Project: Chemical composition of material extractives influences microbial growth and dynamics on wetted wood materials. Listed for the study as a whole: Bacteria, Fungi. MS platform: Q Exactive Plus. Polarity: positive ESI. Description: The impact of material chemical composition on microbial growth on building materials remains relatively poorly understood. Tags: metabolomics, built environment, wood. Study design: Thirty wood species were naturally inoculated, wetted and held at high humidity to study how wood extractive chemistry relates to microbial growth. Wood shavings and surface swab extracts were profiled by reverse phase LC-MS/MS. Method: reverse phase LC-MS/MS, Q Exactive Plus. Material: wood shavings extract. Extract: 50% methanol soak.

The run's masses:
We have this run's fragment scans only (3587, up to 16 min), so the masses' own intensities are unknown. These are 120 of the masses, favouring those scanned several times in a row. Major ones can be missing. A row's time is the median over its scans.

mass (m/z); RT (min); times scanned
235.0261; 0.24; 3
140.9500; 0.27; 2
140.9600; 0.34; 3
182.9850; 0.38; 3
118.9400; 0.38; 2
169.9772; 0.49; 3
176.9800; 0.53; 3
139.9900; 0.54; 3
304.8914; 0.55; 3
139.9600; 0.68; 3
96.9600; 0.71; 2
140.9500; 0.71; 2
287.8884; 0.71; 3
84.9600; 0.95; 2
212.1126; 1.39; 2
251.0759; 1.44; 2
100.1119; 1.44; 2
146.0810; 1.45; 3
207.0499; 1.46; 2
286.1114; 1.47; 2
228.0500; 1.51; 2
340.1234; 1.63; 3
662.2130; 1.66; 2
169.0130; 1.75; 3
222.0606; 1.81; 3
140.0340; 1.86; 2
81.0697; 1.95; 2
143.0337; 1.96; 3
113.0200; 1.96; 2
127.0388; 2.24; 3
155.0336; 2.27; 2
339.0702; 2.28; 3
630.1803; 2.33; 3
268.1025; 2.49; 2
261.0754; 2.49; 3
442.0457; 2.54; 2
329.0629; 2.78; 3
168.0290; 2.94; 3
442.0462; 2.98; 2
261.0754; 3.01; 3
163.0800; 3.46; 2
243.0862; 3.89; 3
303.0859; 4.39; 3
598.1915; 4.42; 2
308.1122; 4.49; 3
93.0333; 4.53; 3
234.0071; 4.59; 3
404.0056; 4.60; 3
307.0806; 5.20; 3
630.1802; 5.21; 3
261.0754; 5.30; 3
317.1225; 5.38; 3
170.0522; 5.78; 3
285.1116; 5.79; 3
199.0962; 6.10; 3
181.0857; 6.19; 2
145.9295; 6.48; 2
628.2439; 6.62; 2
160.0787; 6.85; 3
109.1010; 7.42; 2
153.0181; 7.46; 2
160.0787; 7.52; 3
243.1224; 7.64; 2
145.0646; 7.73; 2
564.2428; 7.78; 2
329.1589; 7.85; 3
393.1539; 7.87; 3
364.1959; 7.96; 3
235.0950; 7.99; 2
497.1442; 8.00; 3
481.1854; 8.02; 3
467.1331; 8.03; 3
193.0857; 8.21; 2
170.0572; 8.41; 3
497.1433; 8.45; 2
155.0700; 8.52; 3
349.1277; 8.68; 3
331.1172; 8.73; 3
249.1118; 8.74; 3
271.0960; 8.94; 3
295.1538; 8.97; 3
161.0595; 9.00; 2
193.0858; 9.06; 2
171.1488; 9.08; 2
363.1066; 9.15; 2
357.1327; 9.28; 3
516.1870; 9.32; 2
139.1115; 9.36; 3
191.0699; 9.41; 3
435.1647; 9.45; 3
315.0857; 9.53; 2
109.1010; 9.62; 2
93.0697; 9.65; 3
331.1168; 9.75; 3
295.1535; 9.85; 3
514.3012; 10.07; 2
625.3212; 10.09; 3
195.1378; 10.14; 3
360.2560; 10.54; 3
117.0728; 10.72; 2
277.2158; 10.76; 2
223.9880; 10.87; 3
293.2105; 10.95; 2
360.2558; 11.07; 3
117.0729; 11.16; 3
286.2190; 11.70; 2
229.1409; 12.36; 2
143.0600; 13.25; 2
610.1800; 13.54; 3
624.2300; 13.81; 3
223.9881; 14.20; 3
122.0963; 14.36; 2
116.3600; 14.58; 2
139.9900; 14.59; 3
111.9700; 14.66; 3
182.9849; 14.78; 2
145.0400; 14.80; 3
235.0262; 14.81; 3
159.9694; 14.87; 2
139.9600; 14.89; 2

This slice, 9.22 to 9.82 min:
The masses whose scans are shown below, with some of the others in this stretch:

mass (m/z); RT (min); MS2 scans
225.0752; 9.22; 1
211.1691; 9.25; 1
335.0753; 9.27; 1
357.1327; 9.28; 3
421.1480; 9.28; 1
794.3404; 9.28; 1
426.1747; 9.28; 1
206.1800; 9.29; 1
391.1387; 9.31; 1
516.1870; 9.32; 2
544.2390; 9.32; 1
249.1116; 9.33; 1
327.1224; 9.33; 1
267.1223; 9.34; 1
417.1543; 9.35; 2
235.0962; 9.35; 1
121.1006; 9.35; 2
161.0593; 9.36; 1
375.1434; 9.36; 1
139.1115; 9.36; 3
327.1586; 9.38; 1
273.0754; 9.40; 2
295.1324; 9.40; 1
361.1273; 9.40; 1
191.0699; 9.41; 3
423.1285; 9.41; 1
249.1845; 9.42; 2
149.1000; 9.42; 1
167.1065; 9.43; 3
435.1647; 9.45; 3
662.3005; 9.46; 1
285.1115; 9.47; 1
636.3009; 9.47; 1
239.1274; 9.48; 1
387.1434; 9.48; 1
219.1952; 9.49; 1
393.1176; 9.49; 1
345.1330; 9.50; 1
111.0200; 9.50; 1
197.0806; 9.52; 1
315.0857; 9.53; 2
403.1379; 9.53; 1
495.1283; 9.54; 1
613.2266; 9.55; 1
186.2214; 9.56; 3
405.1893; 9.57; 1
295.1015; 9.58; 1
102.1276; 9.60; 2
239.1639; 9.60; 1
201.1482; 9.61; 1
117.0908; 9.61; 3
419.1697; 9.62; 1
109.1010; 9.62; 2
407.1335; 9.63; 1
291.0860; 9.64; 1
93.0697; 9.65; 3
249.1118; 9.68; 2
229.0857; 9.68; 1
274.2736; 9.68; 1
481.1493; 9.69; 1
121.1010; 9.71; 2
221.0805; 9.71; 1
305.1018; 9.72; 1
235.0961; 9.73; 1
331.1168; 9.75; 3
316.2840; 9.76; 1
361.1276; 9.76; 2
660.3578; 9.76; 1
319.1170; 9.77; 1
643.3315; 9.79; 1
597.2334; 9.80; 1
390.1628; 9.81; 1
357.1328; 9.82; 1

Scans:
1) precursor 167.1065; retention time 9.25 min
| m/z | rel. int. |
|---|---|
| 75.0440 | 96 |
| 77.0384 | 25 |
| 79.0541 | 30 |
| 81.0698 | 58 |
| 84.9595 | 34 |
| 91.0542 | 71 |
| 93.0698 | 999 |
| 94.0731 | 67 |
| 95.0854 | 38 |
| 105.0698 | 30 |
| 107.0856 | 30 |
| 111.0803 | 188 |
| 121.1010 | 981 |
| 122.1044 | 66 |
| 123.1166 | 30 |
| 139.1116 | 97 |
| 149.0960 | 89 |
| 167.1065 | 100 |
Ion formula C10H15O2+; adduct and structure open. May be an in-source fragment.
Assigned peaks: m/z 75.0440 C3H7O2+ loss of C7H8; m/z 81.0698 C6H9+ loss of C4H6O2; m/z 91.0542 C7H7+ loss of C3H8O2; m/z 93.0698 C7H9+ loss of C3H6O2; m/z 111.0803 C7H11O+ loss of C3H4O; m/z 121.1010 C9H13+ loss of CH2O2; m/z 139.1116 C9H15O+ loss of CO; m/z 149.0960 C10H13O+ loss of H2O; m/z 167.1065 C10H15O2+ (precursor)

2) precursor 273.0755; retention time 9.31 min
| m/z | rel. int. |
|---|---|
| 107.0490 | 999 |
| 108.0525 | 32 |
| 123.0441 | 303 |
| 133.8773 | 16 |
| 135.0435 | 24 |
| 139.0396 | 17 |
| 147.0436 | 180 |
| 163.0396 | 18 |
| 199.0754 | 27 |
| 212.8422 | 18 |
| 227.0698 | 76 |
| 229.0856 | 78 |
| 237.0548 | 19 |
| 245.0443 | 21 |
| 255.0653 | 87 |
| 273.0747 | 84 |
Ion C15H13O5+, likely [M+H]+ of C15H12O5; structure open.
Assigned peaks: m/z 107.0490 C7H7O+; m/z 123.0441 C7H7O2+; m/z 147.0436 C9H7O2+; m/z 227.0698 C14H11O3+ loss of CH2O2; m/z 229.0856 C14H13O3+ loss of CO2; m/z 255.0653 C15H11O4+ loss of H2O; m/z 273.0747 C15H13O5+ (precursor)
Ranked candidates for C15H12O5 [M+H]+: BIDD:ER0071, O=C1c2c(O)cc(O)cc2OCC1c1ccc(O)cc1: 15%; O=C1c2c(O)cc(O)cc2OC1Cc1ccc(O)cc1 (in silico): 3%; other: 82%

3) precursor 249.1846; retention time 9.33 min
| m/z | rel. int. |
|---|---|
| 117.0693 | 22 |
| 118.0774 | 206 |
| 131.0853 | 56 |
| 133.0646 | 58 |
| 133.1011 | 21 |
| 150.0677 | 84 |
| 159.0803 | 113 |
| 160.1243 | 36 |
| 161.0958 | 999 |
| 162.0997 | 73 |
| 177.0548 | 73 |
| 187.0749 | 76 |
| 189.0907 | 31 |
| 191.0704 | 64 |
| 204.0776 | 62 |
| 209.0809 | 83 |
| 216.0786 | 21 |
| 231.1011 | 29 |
Ion C16H25O2+, likely [M+H]+ of C16H24O2; structure open.
Assigned peaks: m/z 118.0774 C9H10+•; m/z 131.0853 C10H11+; m/z 133.0646 C9H9O+; m/z 161.0958 C11H13O+ loss of C5H12O

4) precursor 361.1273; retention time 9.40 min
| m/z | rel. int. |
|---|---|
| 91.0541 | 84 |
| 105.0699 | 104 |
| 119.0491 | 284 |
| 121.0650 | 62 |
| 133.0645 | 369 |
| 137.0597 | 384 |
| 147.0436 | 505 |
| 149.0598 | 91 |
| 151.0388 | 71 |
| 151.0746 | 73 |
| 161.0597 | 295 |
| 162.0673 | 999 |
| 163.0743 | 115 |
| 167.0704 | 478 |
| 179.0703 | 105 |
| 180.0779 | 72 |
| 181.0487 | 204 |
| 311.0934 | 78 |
Ion C19H21O7+, likely [M+H]+ of C19H20O7; structure open.
Assigned peaks: m/z 91.0541 C7H7+; m/z 105.0699 C8H9+; m/z 119.0491 C8H7O+; m/z 121.0650 C8H9O+; m/z 133.0645 C9H9O+; m/z 137.0597 C8H9O2+; m/z 147.0436 C9H7O2+; m/z 149.0598 C9H9O2+; m/z 151.0388 C8H7O3+; m/z 151.0746 C9H11O2+; m/z 161.0597 C10H9O2+; m/z 162.0673 C10H10O2+•; m/z 163.0743 C10H11O2+; m/z 167.0704 C9H11O3+; m/z 179.0703 C10H11O3+; m/z 181.0487 C9H9O4+

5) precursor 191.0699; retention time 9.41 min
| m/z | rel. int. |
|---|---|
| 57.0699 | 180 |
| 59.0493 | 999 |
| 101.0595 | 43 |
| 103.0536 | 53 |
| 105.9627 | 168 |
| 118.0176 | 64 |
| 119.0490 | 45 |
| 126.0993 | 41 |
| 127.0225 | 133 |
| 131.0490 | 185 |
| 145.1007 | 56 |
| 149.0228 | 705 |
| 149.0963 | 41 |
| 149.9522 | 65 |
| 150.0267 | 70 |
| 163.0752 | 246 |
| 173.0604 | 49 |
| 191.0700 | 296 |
Ion formula C11H11O3+; adduct and structure open.
Assigned peaks: m/z 59.0493 C3H7O+; m/z 103.0536 C8H7+ loss of C3H4O3; m/z 119.0490 C8H7O+ loss of C3H4O2; m/z 131.0490 C9H7O+ loss of C2H4O2; m/z 149.0228 C8H5O3+ loss of C3H6; m/z 163.0752 C10H11O2+ loss of CO; m/z 173.0604 C11H9O2+ loss of H2O; m/z 191.0700 C11H11O3+ (precursor)
Ranked candidates for C11H12O4 [M+H-H2O]+: Methyl ferulate, COC(=O)C=Cc1ccc(O)c(OC)c1: 13%; other: 87%

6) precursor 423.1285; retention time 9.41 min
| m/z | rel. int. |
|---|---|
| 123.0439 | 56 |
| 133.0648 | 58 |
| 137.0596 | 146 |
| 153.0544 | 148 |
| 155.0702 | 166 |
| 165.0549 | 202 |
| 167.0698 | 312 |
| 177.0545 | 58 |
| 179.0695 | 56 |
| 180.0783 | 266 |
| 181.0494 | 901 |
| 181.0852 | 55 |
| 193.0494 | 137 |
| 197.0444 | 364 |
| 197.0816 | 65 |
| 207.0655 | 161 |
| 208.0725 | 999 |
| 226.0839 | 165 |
Ion C20H23O10+, likely [M+H]+ of C20H22O10; structure open.
Assigned peaks: m/z 123.0439 C7H7O2+; m/z 133.0648 C9H9O+; m/z 137.0596 C8H9O2+; m/z 153.0544 C8H9O3+; m/z 155.0702 C8H11O3+; m/z 165.0549 C9H9O3+; m/z 167.0698 C9H11O3+; m/z 177.0545 C10H9O3+; m/z 179.0695 C10H11O3+; m/z 180.0783 C10H12O3+•; m/z 181.0494 C9H9O4+; m/z 181.0852 C10H13O3+; m/z 193.0494 C10H9O4+; m/z 197.0444 C9H9O5+; m/z 207.0655 C11H11O4+; m/z 208.0725 C11H12O4+•; m/z 226.0839 C11H14O5+•
Ranked candidates for C20H22O10 [M+H]+: COc1cc(C(=O)C(CO)Oc2c(OC)cc(C(=O)O)cc2OC)cc(OC)c1O: 47%; other: 53%

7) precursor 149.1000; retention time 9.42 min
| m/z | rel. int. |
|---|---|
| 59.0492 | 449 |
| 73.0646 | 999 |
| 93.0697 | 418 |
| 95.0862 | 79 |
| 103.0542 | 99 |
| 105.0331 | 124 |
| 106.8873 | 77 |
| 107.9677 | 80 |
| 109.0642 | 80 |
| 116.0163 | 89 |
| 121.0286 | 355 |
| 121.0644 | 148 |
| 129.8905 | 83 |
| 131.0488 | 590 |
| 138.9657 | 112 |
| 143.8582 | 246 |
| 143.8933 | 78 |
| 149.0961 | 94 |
Low-mass fragments fit 73.0646 C4H9O+, 59.0492 C3H7O+.

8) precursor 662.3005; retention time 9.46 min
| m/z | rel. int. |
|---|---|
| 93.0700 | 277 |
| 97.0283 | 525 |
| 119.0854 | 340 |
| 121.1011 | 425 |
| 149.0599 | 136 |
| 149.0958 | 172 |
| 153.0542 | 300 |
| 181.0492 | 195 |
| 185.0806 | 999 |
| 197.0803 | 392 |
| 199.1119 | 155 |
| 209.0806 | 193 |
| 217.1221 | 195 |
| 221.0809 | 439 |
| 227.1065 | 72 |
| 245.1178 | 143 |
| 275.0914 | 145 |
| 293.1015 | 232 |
Ranked ion formulas (unconfirmed): C30H48NO15+ 0.71. The first would be C30H44O15 as [M+NH4]+. Assuming C30H48NO15+: assigned product ions: 293.1015 C15H17O6+, 275.0914 C15H15O5+, 245.1178 C15H17O3+, 227.1065 C15H15O2+, 221.0809 C12H13O4+, 217.1221 C14H17O2+, 209.0806 C11H13O4+, 199.1119 C14H15O+, 197.0803 C10H13O4+, 185.0806 C9H13O4+, 181.0492 C9H9O4+, 153.0542 C8H9O3+, 149.0958 C10H13O+, 149.0599 C9H9O2+, 121.1011 C9H13+, 119.0854 C9H11+, 97.0283 C5H5O2+, 93.0700 C7H9+.

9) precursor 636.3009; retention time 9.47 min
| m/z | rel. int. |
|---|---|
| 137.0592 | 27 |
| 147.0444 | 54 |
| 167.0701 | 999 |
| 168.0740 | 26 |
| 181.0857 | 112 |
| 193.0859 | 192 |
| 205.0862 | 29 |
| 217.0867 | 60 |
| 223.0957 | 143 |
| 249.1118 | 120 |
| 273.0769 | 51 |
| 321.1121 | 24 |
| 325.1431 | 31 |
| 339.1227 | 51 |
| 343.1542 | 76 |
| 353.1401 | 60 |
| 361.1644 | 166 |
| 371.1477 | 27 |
Ion C32H46NO12+, likely [M+NH4]+ of C32H42O12; structure open.
Assigned peaks: m/z 147.0444 C9H7O2+; m/z 167.0701 C9H11O3+; m/z 181.0857 C10H13O3+; m/z 193.0859 C11H13O3+; m/z 223.0957 C12H15O4+; m/z 249.1118 C14H17O4+; m/z 339.1227 C20H19O5+; m/z 343.1542 C20H23O5+; m/z 361.1644 C20H25O6+
Ranked candidates for C32H42O12 [M+NH4]+: COc1cc(C(O)C(CO)Oc2c(OC)cc(CC(CO)C(CO)Cc3cc(OC)c(O)c(OC)c3)cc2OC)ccc1O (in silico): 10%; other: 90%

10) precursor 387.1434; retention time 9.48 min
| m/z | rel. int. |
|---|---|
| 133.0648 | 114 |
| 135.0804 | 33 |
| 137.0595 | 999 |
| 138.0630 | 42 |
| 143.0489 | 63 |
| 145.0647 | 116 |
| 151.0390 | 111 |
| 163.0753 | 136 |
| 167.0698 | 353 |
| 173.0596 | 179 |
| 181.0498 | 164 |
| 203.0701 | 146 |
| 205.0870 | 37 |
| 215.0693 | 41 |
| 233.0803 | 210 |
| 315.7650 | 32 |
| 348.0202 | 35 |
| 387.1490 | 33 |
Ion formula C21H23O7+; adduct and structure open.
Assigned peaks: m/z 133.0648 C9H9O+; m/z 137.0595 C8H9O2+; m/z 143.0489 C10H7O+; m/z 145.0647 C10H9O+; m/z 151.0390 C8H7O3+; m/z 163.0753 C10H11O2+; m/z 167.0698 C9H11O3+; m/z 173.0596 C11H9O2+; m/z 181.0498 C9H9O4+; m/z 203.0701 C12H11O3+; m/z 215.0693 C13H11O3+; m/z 233.0803 C13H13O4+

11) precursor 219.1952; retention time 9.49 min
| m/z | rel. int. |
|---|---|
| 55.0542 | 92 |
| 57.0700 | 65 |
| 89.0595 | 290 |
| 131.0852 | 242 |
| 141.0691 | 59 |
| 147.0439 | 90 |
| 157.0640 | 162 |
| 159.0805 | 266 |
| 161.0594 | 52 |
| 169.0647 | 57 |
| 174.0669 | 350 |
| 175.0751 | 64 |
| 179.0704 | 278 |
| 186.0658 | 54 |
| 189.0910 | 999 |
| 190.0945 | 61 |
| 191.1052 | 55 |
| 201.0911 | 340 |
Ion formula probably C12H27O3+. Some main peaks are unassigned, so the spectrum may be mixed.

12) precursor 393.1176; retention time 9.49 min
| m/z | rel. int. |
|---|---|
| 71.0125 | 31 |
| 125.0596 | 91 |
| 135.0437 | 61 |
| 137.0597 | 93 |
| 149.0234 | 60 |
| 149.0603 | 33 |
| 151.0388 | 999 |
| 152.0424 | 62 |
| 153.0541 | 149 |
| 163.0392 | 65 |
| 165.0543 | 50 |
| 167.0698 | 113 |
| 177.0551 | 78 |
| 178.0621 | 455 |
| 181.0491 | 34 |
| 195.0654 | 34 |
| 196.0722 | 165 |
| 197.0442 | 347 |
Ion C19H21O9+, likely [M+H]+ of C19H20O9; structure open.
Assigned peaks: m/z 125.0596 C7H9O2+; m/z 135.0437 C8H7O2+; m/z 137.0597 C8H9O2+; m/z 149.0234 C8H5O3+; m/z 151.0388 C8H7O3+; m/z 153.0541 C8H9O3+; m/z 163.0392 C9H7O3+; m/z 165.0543 C9H9O3+; m/z 167.0698 C9H11O3+; m/z 177.0551 C10H9O3+; m/z 178.0621 C10H10O3+•; m/z 196.0722 C10H12O4+•; m/z 197.0442 C9H9O5+
Ranked candidates for C19H20O9 [M+H]+: COc1cc(C(=O)C(CO)Oc2c(OC)cc(C(=O)O)cc2OC)ccc1O (in silico): 18%; other: 82%

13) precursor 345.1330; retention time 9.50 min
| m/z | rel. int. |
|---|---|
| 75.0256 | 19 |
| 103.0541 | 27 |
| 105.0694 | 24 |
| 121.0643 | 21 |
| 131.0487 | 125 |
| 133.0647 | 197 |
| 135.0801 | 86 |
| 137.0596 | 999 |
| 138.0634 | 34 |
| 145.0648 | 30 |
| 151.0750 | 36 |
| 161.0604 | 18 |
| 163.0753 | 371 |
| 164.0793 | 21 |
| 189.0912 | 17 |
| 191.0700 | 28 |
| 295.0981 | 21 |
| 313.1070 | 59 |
Ion C19H21O6+, likely [M+H]+ of C19H20O6; structure open.
Assigned peaks: m/z 131.0487 C9H7O+; m/z 133.0647 C9H9O+; m/z 135.0801 C9H11O+; m/z 137.0596 C8H9O2+; m/z 163.0753 C10H11O2+; m/z 313.1070 C18H17O5+ loss of CH4O

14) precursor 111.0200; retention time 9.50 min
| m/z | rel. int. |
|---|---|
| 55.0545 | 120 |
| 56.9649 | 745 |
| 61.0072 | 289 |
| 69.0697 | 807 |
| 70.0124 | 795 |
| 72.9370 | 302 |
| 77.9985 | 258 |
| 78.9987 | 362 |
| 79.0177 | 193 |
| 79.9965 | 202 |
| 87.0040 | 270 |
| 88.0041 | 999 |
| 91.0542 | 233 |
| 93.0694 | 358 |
Unknown.

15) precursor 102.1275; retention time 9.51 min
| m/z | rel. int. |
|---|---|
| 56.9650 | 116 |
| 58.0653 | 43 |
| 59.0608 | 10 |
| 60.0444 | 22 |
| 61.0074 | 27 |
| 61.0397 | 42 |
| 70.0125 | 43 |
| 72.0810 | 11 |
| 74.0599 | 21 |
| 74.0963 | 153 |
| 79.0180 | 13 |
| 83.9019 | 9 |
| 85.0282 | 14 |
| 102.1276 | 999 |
Likely Triethylamine, CCN(CC)CC (C6H15N, [M+H]+).

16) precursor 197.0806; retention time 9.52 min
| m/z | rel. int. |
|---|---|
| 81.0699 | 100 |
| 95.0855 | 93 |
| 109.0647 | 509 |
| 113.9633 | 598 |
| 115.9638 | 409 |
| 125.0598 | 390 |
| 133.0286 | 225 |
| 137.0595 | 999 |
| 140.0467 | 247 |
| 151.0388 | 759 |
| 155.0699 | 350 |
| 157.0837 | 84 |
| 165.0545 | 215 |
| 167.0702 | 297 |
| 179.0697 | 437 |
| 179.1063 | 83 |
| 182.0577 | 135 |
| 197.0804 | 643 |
Ion C10H13O4+, likely [M+H]+ of C10H12O4; structure open.
Assigned peaks: m/z 81.0699 C6H9+; m/z 95.0855 C7H11+; m/z 109.0647 C7H9O+ loss of C3H4O3; m/z 125.0598 C7H9O2+ loss of C3H4O2; m/z 133.0286 C8H5O2+; m/z 137.0595 C8H9O2+ loss of C2H4O2; m/z 140.0467 C7H8O3+•; m/z 151.0388 C8H7O3+ loss of C2H6O; m/z 155.0699 C8H11O3+ loss of C2H2O; m/z 165.0545 C9H9O3+ loss of CH4O; m/z 167.0702 C9H11O3+ loss of CH2O; m/z 179.0697 C10H11O3+ loss of H2O; m/z 182.0577 C9H10O4+•; m/z 197.0804 C10H13O4+ (precursor)

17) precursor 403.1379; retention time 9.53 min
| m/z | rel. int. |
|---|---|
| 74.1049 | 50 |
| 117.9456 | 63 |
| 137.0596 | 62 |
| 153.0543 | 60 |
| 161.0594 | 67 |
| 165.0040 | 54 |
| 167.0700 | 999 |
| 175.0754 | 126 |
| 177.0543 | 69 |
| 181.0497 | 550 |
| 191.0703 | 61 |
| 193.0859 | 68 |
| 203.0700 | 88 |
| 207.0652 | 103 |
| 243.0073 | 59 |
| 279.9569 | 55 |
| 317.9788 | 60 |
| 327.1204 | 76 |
Ion formula C21H23O8+; adduct and structure open.
Assigned peaks: m/z 137.0596 C8H9O2+; m/z 153.0543 C8H9O3+; m/z 161.0594 C10H9O2+; m/z 167.0700 C9H11O3+; m/z 175.0754 C11H11O2+; m/z 177.0543 C10H9O3+; m/z 181.0497 C9H9O4+; m/z 191.0703 C11H11O3+; m/z 193.0859 C11H13O3+; m/z 203.0700 C12H11O3+; m/z 207.0652 C11H11O4+

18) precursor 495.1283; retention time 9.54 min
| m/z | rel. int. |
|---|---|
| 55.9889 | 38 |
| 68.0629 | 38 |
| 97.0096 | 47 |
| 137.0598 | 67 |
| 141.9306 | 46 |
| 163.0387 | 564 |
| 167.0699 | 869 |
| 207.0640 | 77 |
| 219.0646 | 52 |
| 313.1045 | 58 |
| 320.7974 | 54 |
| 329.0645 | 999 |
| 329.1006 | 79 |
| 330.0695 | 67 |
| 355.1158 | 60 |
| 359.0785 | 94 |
Ion formula probably C26H23O10+. A better scan would help confirm this.
Assigned peaks: m/z 137.0598 C8H9O2+; m/z 163.0387 C9H7O3+; m/z 167.0699 C9H11O3+; m/z 207.0640 C11H11O4+; m/z 219.0646 C12H11O4+; m/z 329.0645 C17H13O7+; m/z 329.1006 C18H17O6+; m/z 355.1158 C20H19O6+

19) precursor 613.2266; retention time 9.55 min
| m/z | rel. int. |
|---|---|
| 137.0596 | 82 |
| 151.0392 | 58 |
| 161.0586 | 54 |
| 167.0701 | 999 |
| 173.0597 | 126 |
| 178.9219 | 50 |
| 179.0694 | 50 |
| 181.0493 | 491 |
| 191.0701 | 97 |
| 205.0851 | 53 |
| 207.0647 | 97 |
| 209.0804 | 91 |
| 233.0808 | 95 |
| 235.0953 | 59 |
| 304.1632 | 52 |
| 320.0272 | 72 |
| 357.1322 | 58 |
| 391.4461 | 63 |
Ion C32H37O12+, likely [M+H]+ of C32H36O12; structure open. Likely class: Furanoid lignans.
Assigned peaks: m/z 137.0596 C8H9O2+; m/z 151.0392 C8H7O3+; m/z 161.0586 C10H9O2+; m/z 167.0701 C9H11O3+; m/z 173.0597 C11H9O2+; m/z 179.0694 C10H11O3+; m/z 181.0493 C9H9O4+; m/z 191.0701 C11H11O3+; m/z 205.0851 C12H13O3+; m/z 207.0647 C11H11O4+; m/z 209.0804 C11H13O4+; m/z 233.0808 C13H13O4+; m/z 235.0953 C13H15O4+; m/z 357.1322 C20H21O6+

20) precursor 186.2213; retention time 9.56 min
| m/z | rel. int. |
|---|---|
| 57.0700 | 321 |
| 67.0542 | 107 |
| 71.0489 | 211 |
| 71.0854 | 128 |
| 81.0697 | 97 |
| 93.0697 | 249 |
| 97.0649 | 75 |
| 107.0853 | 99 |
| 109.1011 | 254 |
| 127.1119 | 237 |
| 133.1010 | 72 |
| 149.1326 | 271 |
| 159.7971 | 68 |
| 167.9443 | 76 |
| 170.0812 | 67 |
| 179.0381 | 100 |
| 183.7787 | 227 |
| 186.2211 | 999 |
Ion formula C12H28N+; adduct and structure open.

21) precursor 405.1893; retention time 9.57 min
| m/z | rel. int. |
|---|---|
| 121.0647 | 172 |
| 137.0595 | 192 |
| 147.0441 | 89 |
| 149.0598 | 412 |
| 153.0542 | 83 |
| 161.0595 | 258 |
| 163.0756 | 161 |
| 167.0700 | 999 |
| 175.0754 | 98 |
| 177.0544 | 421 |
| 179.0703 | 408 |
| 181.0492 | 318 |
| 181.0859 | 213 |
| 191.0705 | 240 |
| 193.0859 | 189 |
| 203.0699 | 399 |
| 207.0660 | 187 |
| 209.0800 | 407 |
Ion formula C22H29O7+; adduct and structure open.
Assigned peaks: m/z 121.0647 C8H9O+; m/z 137.0595 C8H9O2+; m/z 147.0441 C9H7O2+; m/z 149.0598 C9H9O2+; m/z 153.0542 C8H9O3+; m/z 161.0595 C10H9O2+; m/z 163.0756 C10H11O2+; m/z 167.0700 C9H11O3+; m/z 175.0754 C11H11O2+; m/z 177.0544 C10H9O3+; m/z 179.0703 C10H11O3+; m/z 181.0492 C9H9O4+; m/z 181.0859 C10H13O3+; m/z 191.0705 C11H11O3+; m/z 193.0859 C11H13O3+; m/z 203.0699 C12H11O3+; m/z 209.0800 C11H13O4+

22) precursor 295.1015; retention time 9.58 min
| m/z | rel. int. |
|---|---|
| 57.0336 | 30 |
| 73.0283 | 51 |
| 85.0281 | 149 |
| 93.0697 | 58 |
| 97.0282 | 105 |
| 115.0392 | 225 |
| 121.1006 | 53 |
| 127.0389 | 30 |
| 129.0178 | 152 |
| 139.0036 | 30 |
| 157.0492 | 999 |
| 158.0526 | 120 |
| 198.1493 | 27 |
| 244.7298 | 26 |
Ion formula probably C11H19O9+.
Assigned peaks: m/z 73.0283 C3H5O2+; m/z 85.0281 C4H5O2+; m/z 93.0697 C7H9+; m/z 97.0282 C5H5O2+; m/z 115.0392 C5H7O3+; m/z 121.1006 C9H13+; m/z 129.0178 C5H5O4+; m/z 157.0492 C7H9O4+

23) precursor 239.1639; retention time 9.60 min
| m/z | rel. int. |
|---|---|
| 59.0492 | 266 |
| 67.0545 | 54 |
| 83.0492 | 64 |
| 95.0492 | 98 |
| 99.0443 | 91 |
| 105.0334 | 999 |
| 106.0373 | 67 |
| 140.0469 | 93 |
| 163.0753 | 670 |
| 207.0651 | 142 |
Ion C14H23O3+, likely [M+H]+ of C14H22O3; structure open. A better scan would help confirm this.
Assigned peaks: m/z 59.0492 C3H7O+; m/z 67.0545 C5H7+; m/z 83.0492 C5H7O+; m/z 95.0492 C6H7O+; m/z 99.0443 C5H7O2+; m/z 105.0334 C7H5O+

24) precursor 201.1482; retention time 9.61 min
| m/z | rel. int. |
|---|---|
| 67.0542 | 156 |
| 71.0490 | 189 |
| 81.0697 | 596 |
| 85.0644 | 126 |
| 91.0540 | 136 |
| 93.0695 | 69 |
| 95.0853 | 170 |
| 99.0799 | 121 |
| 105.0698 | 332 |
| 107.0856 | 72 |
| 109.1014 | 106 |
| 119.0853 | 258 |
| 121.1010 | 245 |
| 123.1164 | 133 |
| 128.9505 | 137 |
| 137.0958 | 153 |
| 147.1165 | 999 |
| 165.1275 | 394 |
Ion formula C11H21O3+; adduct and structure open.
Assigned peaks: m/z 67.0542 C5H7+; m/z 71.0490 C4H7O+; m/z 81.0697 C6H9+; m/z 85.0644 C5H9O+; m/z 91.0540 C7H7+; m/z 93.0695 C7H9+; m/z 95.0853 C7H11+; m/z 99.0799 C6H11O+; m/z 105.0698 C8H9+; m/z 107.0856 C8H11+; m/z 109.1014 C8H13+ loss of C3H8O3; m/z 119.0853 C9H11+; m/z 121.1010 C9H13+; m/z 123.1164 C9H15+ loss of C2H6O3; m/z 137.0958 C9H13O+; m/z 147.1165 C11H15+ loss of 3 H2O; m/z 165.1275 C11H17O+ loss of 2 H2O

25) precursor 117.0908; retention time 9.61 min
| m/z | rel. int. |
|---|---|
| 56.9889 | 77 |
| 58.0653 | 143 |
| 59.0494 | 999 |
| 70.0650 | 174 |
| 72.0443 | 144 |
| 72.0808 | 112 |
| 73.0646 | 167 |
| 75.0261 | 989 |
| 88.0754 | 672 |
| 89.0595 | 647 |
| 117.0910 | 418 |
The ion at 59.0494 would be the monomer if this is a proton-bound dimer. Neutral losses: C2H4 to 89.0595. Low-mass fragments fit 89.0595 C4H9O2+, 88.0754 C4H10NO+, 73.0646 C4H9O+, 72.0808 C4H10N+, 72.0443 C3H6NO+, 70.0650 C4H8N+, 59.0494 C3H7O+, 58.0653 C3H8N+. Possible markers: 89.0595 (polyethylene glycol unit), 70.0650 (proline immonium).

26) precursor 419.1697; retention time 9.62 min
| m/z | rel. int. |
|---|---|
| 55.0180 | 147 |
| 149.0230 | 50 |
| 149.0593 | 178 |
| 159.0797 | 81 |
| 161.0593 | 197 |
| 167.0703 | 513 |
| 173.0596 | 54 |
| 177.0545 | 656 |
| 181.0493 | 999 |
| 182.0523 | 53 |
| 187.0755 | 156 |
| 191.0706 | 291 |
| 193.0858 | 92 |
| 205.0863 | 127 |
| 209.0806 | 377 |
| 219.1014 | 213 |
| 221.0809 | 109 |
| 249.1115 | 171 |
Ion formula C22H27O8+; adduct and structure open.
Assigned peaks: m/z 55.0180 C3H3O+; m/z 149.0230 C8H5O3+; m/z 149.0593 C9H9O2+; m/z 159.0797 C11H11O+; m/z 161.0593 C10H9O2+; m/z 167.0703 C9H11O3+; m/z 173.0596 C11H9O2+; m/z 177.0545 C10H9O3+; m/z 181.0493 C9H9O4+; m/z 187.0755 C12H11O2+; m/z 191.0706 C11H11O3+; m/z 193.0858 C11H13O3+; m/z 205.0863 C12H13O3+; m/z 209.0806 C11H13O4+; m/z 219.1014 C13H15O3+; m/z 221.0809 C12H13O4+; m/z 249.1115 C14H17O4+
Ranked candidates: syringaresinol, COc1cc(C2OCC3C(c4cc(OC)c(O)c(OC)c4)OCC23)cc(OC)c1O as [M+H]+: 13%; COc1cc(C(O)C(CO)Oc2c(OC)cc(C=CCO)cc2OC)cc(OC)c1O as [M+H-H2O]+: 4%; COc1cc(C2OC(c3cc(OC)c(O)c(OC)c3)C(CO)C2CO)cc(OC)c1O as [M+H-H2O]+: 4%; other: 79%

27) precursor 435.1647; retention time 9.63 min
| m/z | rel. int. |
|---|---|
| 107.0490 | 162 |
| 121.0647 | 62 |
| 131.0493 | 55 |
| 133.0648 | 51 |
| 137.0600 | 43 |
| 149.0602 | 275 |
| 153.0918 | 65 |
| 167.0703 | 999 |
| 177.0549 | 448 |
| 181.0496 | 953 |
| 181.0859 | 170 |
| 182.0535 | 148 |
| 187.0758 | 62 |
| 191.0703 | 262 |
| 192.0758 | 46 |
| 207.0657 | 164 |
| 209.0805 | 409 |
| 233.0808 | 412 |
[M+H]+ of C22H26O9; a weak lead is Ciwujiatone, COc1cc(C(=O)C2COC(c3cc(OC)c(O)c(OC)c3)C2CO)cc(OC)c1O or something close to it.
Assigned peaks: m/z 107.0490 C7H7O+; m/z 121.0647 C8H9O+; m/z 131.0493 C9H7O+; m/z 133.0648 C9H9O+; m/z 137.0600 C8H9O2+; m/z 149.0602 C9H9O2+; m/z 153.0918 C9H13O2+; m/z 167.0703 C9H11O3+; m/z 177.0549 C10H9O3+; m/z 181.0496 C9H9O4+; m/z 181.0859 C10H13O3+; m/z 187.0758 C12H11O2+; m/z 191.0703 C11H11O3+; m/z 207.0657 C11H11O4+; m/z 209.0805 C11H13O4+; m/z 233.0808 C13H13O4+
Ranked candidates for C22H26O9 [M+H]+: Ciwujiatone, COc1cc(C(=O)C2COC(c3cc(OC)c(O)c(OC)c3)C2CO)cc(OC)c1O: 28%; other: 72%

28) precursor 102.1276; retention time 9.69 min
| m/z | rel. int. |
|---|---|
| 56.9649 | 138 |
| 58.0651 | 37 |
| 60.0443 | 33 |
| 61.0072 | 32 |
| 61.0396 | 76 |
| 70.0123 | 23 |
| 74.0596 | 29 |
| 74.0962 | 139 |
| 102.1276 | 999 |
Tentatively Triethylamine, CCN(CC)CC (C6H15N, [M+H]+).

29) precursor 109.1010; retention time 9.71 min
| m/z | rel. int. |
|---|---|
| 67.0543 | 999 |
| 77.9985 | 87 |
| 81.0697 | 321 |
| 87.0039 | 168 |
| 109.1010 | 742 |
Ion formula C8H13+; adduct and structure open. May be an in-source fragment.
Assigned peaks: m/z 67.0543 C5H7+ loss of C3H6; m/z 81.0697 C6H9+ loss of C2H4; m/z 109.1010 C8H13+ (precursor)

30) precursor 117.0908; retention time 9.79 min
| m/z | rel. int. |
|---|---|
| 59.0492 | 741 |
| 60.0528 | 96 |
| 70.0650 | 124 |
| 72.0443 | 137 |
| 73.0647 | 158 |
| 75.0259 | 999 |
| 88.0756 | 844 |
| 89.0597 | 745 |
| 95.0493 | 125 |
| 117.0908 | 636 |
The ion at 59.0492 would be the monomer if this is a proton-bound dimer. Neutral losses: C2H4 to 89.0597. Low-mass fragments fit 89.0597 C4H9O2+, 88.0756 C4H10NO+, 73.0647 C4H9O+, 72.0443 C3H6NO+, 70.0650 C4H8N+, 59.0492 C3H7O+. Possible markers: 89.0597 (polyethylene glycol unit).

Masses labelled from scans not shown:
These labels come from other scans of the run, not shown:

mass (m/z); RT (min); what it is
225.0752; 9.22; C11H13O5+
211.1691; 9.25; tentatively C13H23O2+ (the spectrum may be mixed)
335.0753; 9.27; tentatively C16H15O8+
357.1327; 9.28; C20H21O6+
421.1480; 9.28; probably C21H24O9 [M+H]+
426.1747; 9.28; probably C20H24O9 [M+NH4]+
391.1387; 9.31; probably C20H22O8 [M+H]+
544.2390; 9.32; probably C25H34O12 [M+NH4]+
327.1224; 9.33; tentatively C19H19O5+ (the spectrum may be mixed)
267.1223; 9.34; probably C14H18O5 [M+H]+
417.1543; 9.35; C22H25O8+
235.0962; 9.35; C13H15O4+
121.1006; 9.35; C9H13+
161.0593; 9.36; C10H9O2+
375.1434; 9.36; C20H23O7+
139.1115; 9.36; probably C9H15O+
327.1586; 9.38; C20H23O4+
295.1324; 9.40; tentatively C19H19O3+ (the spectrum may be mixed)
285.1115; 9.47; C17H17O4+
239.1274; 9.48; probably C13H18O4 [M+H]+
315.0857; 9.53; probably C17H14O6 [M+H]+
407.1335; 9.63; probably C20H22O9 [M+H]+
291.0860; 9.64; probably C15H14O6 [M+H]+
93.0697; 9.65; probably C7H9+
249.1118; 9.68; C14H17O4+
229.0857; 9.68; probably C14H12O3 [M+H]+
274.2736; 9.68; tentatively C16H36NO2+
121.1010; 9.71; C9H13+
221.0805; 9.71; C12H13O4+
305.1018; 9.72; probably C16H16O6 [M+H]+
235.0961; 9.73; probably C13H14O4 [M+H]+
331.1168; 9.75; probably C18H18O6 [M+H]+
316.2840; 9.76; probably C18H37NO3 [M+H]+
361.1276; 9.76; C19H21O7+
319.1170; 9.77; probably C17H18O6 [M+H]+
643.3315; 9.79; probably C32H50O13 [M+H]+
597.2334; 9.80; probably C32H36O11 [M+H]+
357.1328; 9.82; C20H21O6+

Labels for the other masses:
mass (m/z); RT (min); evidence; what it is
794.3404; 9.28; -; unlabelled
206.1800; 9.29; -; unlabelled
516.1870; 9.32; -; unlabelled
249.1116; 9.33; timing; probably [M+H-H2O]+ of the molecule that gives 267.1223 (C14H18O5)
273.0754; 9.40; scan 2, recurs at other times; probably C15H12O5 [M+H]+ (perhaps background, or a peak's tail)
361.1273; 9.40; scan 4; probably C19H20O7 [M+H]+
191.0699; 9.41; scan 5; C11H11O3+
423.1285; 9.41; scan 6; probably C20H22O10 [M+H]+
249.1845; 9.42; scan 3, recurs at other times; probably C16H24O2 [M+H]+ (perhaps background, or a peak's tail)
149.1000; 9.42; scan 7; unlabelled
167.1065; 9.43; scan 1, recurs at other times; C10H15O2+ (perhaps background, or a peak's tail)
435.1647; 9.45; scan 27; tentatively Ciwujiatone or an isomer, C22H26O9 [M+H]+
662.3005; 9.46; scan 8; unlabelled
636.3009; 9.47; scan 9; probably C32H42O12 [M+NH4]+
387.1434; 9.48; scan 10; C21H23O7+
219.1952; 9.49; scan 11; tentatively C12H27O3+ (the spectrum may be mixed)
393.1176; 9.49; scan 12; probably C19H20O9 [M+H]+
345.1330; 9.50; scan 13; probably C19H20O6 [M+H]+
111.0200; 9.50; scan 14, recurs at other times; unlabelled (perhaps background, or a peak's tail)
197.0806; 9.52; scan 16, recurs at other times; probably C10H12O4 [M+H]+ (perhaps background, or a peak's tail)
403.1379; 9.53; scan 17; C21H23O8+
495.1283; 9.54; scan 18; tentatively C26H23O10+
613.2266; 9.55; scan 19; probably C32H36O12 [M+H]+
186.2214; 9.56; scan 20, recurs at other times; probably C12H28N+ (perhaps background, or a peak's tail)
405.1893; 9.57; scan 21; C22H29O7+
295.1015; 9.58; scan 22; tentatively C11H19O9+
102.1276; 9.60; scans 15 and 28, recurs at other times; likely Triethylamine, C6H15N [M+H]+, usually a lab contaminant (perhaps background, or a peak's tail)
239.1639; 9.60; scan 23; probably C14H22O3 [M+H]+
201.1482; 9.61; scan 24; C11H21O3+
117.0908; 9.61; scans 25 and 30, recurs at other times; unlabelled (perhaps background, or a peak's tail)
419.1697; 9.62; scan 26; C22H27O8+
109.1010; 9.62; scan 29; C8H13+
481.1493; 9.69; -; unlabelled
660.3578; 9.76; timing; probably [M+NH4]+ of the molecule that gives 643.3315 (C32H50O13)
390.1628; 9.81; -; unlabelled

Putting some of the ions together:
- At 9.34 min, 2 masses probably come from one molecule, C14H18O5: 267.1223 [M+H]+ and 249.1116 [M+H-H2O]+.
- At 9.79 min, 2 masses probably come from one molecule, C32H50O13: 643.3315 [M+H]+ and 660.3578 [M+NH4]+.